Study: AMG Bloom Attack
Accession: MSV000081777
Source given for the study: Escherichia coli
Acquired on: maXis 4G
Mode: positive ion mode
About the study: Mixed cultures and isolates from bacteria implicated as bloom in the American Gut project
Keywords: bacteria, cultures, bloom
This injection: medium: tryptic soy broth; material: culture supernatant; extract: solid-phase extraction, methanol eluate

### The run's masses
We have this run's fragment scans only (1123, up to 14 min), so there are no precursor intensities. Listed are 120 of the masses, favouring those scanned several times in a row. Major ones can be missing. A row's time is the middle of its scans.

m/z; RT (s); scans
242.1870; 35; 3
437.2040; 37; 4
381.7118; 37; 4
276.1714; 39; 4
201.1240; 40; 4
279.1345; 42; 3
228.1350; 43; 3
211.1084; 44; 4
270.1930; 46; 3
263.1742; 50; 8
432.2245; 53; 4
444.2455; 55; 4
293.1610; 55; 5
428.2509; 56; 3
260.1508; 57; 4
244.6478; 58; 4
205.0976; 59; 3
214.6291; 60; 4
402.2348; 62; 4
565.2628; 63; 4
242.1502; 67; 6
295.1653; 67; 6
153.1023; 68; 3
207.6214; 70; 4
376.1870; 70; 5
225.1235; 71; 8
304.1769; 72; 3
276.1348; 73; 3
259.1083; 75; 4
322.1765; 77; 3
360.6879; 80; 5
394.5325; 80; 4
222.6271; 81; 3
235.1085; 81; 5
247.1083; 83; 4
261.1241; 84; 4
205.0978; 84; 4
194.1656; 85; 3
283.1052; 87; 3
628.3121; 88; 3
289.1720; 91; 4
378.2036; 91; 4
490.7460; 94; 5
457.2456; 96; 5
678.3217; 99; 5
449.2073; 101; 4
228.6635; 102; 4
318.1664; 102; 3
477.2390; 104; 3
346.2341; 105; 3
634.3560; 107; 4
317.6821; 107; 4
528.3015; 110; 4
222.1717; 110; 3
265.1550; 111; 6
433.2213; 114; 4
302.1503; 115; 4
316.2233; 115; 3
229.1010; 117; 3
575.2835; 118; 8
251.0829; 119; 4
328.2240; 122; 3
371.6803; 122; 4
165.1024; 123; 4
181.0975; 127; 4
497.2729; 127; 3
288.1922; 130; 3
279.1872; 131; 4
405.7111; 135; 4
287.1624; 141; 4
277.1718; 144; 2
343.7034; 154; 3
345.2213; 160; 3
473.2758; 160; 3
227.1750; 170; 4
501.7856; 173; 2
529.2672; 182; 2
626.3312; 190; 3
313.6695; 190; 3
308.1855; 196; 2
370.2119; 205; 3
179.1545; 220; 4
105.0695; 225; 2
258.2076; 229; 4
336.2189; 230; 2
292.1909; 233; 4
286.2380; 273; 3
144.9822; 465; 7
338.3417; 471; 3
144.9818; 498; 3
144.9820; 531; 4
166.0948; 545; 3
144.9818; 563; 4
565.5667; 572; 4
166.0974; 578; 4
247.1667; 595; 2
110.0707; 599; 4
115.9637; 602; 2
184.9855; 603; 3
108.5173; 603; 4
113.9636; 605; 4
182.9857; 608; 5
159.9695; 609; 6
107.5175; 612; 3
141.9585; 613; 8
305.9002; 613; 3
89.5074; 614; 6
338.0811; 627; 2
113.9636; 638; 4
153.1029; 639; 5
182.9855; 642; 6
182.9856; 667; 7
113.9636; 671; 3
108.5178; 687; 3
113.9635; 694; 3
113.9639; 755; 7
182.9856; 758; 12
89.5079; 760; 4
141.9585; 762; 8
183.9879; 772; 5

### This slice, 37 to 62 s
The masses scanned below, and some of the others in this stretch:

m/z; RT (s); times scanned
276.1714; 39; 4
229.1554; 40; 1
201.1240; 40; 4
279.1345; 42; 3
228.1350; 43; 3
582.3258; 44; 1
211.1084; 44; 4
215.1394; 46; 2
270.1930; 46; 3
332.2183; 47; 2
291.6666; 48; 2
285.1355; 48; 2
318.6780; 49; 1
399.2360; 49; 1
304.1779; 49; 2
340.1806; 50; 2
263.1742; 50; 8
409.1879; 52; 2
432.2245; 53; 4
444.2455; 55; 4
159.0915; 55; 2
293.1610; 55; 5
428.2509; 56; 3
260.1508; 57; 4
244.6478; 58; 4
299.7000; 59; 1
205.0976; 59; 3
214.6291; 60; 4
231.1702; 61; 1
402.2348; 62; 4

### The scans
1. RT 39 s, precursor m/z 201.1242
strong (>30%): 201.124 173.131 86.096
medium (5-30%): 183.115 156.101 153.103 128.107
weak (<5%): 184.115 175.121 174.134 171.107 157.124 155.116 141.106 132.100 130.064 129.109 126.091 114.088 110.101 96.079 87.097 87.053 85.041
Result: Neutral losses: CO to 173.131, CH3NO to 156.101. C9H17N2O3+; most likely C9H16N2O3 as [M+H]+. No structure assigned. This scan alone may not settle the call. Estimated probability 0.78.
Ranked candidates: Serylleucine, CC(C)CC(NC(=O)C(N)CO)C(=O)O as [M+H-H2O]+: 12% | CC(C)CC1N=C(O)C(CO)N=C1O as [M+H]+: 8% | other: 80%

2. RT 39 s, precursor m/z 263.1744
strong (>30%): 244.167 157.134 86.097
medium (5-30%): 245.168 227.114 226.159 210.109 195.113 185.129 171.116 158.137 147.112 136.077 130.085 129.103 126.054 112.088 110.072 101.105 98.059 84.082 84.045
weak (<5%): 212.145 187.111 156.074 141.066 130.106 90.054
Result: Low-mass fragments fit 147.112 C6H15N2O2+, 86.097 C5H12N+, 84.082 C5H10N+. Commonly read as 86.097 (leucine or isoleucine immonium), though other structures fit.

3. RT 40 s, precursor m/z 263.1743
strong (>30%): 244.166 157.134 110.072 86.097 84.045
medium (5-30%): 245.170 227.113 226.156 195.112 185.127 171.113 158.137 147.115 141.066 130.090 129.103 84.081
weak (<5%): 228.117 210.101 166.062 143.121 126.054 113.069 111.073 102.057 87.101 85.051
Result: Neutral losses: C6H6 to 185.127. Low-mass fragments fit 129.103 C6H13N2O+, 86.097 C5H12N+, 84.081 C5H10N+. Commonly read as 86.097 (leucine or isoleucine immonium), though other structures fit.

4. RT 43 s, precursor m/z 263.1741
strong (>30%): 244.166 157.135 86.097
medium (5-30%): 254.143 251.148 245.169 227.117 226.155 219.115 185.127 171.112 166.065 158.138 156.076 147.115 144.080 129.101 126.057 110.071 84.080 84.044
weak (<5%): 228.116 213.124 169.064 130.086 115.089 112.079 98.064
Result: Low-mass fragments fit 86.097 C5H12N+, 84.080 C5H10N+. Commonly read as 86.097 (leucine or isoleucine immonium), though other structures fit.

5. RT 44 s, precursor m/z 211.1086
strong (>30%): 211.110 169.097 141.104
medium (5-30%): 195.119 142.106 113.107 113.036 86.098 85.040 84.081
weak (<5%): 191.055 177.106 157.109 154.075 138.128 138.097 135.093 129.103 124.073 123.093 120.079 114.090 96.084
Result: Neutral losses: C2H2O to 169.097. The ion is C10H15N2O3+. Estimated probability 0.94.
Ranked candidates for C10H14N2O3 [M+H]+: 1-acetyl-3-(2-methylpropylidene)piperazine-2,5-dione, CC(=O)N1CC(=O)NC(=CC(C)C)C1=O: 15% | other: 85%

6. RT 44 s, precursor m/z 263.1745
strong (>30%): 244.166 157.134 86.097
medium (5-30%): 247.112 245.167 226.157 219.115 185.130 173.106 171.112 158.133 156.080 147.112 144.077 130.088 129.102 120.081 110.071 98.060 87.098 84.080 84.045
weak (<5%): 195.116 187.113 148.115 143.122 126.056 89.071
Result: Low-mass fragments fit 147.112 C6H15N2O2+, 130.088 C6H12NO2+, 86.097 C5H12N+, 84.080 C5H10N+, 84.045 C4H6NO+. Commonly read as 86.097 (leucine or isoleucine immonium), though other structures fit.

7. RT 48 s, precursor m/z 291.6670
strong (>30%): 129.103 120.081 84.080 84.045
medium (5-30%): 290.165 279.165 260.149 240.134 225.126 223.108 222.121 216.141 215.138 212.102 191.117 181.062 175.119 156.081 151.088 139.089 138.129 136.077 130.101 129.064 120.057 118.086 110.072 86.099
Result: Low-mass fragments fit 84.080 C5H10N+, 84.045 C4H6NO+. Commonly read as 84.080 (lysine or pipecolate immonium), 84.045 (glutamate or glutamine fragment), though other structures fit.

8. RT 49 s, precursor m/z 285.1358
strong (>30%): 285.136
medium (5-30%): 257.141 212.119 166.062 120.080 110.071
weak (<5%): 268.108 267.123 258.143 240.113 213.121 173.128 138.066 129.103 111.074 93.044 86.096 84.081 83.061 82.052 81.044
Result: Neutral losses: NH3 to 268.108, CO to 257.141. Likely CYCLO(-HIS-PHE), O=C1NC(Cc2cnc[nH]2)C(=O)NC1Cc1ccccc1 or a close isomer (C15H16N4O2, [M+H]+). Estimated probability 0.70. Likely class: Carboxylic acids and derivatives.

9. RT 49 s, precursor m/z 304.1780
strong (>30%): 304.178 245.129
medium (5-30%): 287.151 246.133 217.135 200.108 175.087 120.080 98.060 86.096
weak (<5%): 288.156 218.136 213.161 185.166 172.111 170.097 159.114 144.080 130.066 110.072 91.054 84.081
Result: Neutral losses: NH3 to 287.151. Likely N=C(N)NCCCC1NC(=O)C(Cc2ccccc2)NC1=O or a close isomer (C15H21N5O2, [M+H]+). Estimated probability 0.77. Likely class: Carboxylic acids and derivatives.

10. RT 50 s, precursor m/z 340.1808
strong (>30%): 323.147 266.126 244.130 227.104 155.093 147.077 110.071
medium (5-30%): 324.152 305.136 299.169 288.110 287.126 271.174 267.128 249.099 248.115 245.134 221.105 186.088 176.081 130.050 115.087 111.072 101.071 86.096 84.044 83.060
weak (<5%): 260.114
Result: Low-mass fragments fit 115.087 C5H11N2O+, 101.071 C4H9N2O+, 86.096 C5H12N+. Commonly read as 86.096 (leucine or isoleucine immonium), though other structures fit.

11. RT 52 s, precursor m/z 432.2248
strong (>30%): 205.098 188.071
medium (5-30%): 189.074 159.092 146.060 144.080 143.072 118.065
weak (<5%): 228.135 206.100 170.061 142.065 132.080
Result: [M+H]+ of C21H29N5O5; a weak lead is CC(C)CC(NC(=O)C(N)CC(N)=O)C(=O)NC(Cc1c[nH]c2ccccc12)C(=O)O or something close to it. Estimated probability 0.52.
Ranked candidates for C21H29N5O5 [M+H]+: CC(C)CC(NC(=O)C(N)CC(N)=O)C(=O)NC(Cc1c[nH]c2ccccc12)C(=O)O: 23% | CCC(C)C(NC(=O)C(N)CC(N)=O)C(=O)NC(Cc1c[nH]c2ccccc12)C(=O)O: 7% | other: 70%

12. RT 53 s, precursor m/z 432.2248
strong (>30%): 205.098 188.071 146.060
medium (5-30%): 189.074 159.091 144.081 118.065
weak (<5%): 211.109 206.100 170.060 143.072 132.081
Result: [M+H]+ of C21H29N5O5; a weak lead is CC(C)CC(NC(=O)C(N)CC(N)=O)C(=O)NC(Cc1c[nH]c2ccccc12)C(=O)O or something close to it. Estimated probability 0.52. Likely class: Polypeptides.
Ranked candidates for C21H29N5O5 [M+H]+: CC(C)CC(NC(=O)C(N)CC(N)=O)C(=O)NC(Cc1c[nH]c2ccccc12)C(=O)O: 23% | CCC(C)C(NC(=O)C(N)CC(N)=O)C(=O)NC(Cc1c[nH]c2ccccc12)C(=O)O: 7% | other: 70%

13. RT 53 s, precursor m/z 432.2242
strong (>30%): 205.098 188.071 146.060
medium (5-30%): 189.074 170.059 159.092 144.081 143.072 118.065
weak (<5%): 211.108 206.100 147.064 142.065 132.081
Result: [M+H]+ of C21H29N5O5; a weak lead is CC(C)CC(NC(=O)C(N)CC(N)=O)C(=O)NC(Cc1c[nH]c2ccccc12)C(=O)O or something close to it. Estimated probability 0.52. Likely class: Polypeptides.
Ranked candidates for C21H29N5O5 [M+H]+: CC(C)CC(NC(=O)C(N)CC(N)=O)C(=O)NC(Cc1c[nH]c2ccccc12)C(=O)O: 23% | CCC(C)C(NC(=O)C(N)CC(N)=O)C(=O)NC(Cc1c[nH]c2ccccc12)C(=O)O: 7% | other: 70%

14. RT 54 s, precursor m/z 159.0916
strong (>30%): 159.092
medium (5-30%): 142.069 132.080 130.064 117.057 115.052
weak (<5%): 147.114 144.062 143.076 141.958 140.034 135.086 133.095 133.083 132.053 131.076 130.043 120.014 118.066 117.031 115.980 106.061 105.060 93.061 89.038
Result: Neutral losses: HCN to 132.080. C10H11N2+; most likely C10H10N2 as [M+H]+. No structure assigned. Estimated probability 0.88. Likely class: Indoles and derivatives. This scan alone may not settle the call.
Ranked candidates for C10H10N2 [M+H]+: 1,2,3,4-tetrahydropyrrolo[2,3-b]indole, c1ccc2c3c([nH]c2c1)NCC3: 35% | 3-(aziridin-2-yl)-1H-indole, c1ccc2c(C3CN3)c[nH]c2c1: 9% | 2-(1H-indol-3-yl)ethanimine, N=CCc1c[nH]c2ccccc12: 6% | other: 50%

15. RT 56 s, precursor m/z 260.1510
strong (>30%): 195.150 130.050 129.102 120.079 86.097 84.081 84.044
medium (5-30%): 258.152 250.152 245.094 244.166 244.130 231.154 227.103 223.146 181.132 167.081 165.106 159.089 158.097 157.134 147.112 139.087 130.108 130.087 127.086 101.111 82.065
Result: Tentative composition C13H18N5O+. The call may need more than this one scan. Estimated probability 0.74.
Ranked candidates for C13H17N5O [M+H]+: 1,N6-Hydroxy-epoxyoctenal-adenine, CCCCCC(O)c1cnc2c3[nH]cnc3ncn12: 44% | other: 56%

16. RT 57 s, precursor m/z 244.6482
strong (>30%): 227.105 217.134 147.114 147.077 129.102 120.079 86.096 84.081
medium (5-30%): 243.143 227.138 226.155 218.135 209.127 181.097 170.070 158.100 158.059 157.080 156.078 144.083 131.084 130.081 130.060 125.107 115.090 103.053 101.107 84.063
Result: No annotation.

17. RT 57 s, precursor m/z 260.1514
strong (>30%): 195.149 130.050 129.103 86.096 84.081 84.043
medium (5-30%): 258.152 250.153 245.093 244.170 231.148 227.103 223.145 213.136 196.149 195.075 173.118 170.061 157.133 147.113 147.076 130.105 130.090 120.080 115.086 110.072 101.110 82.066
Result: Tentative composition C13H18N5O+. The call may need more than this one scan. Estimated probability 0.73.
Ranked candidates for C13H17N5O [M+H]+: 1,N6-Hydroxy-epoxyoctenal-adenine, CCCCCC(O)c1cnc2c3[nH]cnc3ncn12: 44% | other: 56%

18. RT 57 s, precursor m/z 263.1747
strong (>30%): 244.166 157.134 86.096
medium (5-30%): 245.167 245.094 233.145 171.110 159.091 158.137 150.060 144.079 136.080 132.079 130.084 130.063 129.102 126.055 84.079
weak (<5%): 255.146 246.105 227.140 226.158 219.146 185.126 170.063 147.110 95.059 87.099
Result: Tentative composition C15H23N2O2+. This scan alone may not settle the call. Estimated probability 0.71.

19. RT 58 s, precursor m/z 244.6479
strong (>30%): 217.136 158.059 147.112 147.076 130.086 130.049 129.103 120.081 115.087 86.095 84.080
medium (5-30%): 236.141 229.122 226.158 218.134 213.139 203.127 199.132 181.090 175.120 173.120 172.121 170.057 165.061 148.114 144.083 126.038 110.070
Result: Unknown.

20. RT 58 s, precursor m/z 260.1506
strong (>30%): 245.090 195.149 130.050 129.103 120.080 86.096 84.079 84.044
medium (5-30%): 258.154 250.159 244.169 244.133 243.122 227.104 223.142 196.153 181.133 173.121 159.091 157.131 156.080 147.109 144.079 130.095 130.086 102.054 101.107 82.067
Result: Tentative composition C12H22NO5+. The call may need more than this one scan.

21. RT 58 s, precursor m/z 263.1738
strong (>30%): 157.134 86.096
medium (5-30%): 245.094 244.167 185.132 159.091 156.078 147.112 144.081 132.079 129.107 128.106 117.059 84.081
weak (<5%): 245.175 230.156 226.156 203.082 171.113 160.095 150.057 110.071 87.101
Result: Tentative composition C15H23N2O2+. This scan alone may not settle the call. Estimated probability 0.69.

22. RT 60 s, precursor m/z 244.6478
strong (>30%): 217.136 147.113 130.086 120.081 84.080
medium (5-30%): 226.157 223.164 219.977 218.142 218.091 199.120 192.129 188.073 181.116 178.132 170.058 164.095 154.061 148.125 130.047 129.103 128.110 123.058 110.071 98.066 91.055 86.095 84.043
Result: No annotation.

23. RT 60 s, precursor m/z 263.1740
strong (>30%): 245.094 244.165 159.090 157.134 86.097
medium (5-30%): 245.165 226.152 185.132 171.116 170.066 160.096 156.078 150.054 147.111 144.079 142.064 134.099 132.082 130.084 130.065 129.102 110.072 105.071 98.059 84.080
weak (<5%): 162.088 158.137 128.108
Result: Tentative composition C15H23N2O2+. This scan alone may not settle the call. Estimated probability 0.61.

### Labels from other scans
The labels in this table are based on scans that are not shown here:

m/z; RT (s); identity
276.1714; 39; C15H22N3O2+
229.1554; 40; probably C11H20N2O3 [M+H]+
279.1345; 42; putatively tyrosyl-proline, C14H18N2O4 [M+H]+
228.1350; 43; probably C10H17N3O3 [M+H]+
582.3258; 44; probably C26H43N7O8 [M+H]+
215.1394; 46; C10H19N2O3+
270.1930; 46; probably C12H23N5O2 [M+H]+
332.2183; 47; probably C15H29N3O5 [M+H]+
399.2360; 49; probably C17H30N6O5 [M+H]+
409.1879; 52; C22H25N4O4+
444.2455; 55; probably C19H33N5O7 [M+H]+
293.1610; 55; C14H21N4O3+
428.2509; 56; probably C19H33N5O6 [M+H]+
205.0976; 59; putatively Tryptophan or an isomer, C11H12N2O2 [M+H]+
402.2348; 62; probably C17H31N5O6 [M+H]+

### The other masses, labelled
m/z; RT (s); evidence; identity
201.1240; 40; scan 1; probably C9H16N2O3 [M+H]+
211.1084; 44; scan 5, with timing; probably [M+H-NH3]+ of the molecule that gives 228.1350 (C10H17N3O3)
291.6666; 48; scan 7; unknown
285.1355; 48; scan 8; likely CYCLO(-HIS-PHE) or an isomer, C15H16N4O2 [M+H]+
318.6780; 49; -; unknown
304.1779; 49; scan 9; likely N=C(N)NCCCC1NC(=O)C(Cc2ccccc2)NC1=O or an isomer, C15H21N5O2 [M+H]+
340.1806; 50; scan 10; unknown
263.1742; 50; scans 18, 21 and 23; tentatively C15H23N2O2+
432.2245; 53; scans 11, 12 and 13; tentatively CC(C)CC(NC(=O)C(N)CC(N)=O)C(=O)NC(Cc1c[nH]c2ccccc12)C(=O)O or an isomer, C21H29N5O5 [M+H]+
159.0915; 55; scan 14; probably C10H10N2 [M+H]+
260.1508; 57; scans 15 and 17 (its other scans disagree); tentatively C13H18N5O+
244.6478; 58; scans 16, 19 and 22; unknown
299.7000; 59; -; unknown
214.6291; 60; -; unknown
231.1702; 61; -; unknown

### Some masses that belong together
- At 43 s, 2 masses probably come from one molecule, C10H17N3O3: 228.1350 [M+H]+ and 211.1084 [M+H-NH3]+.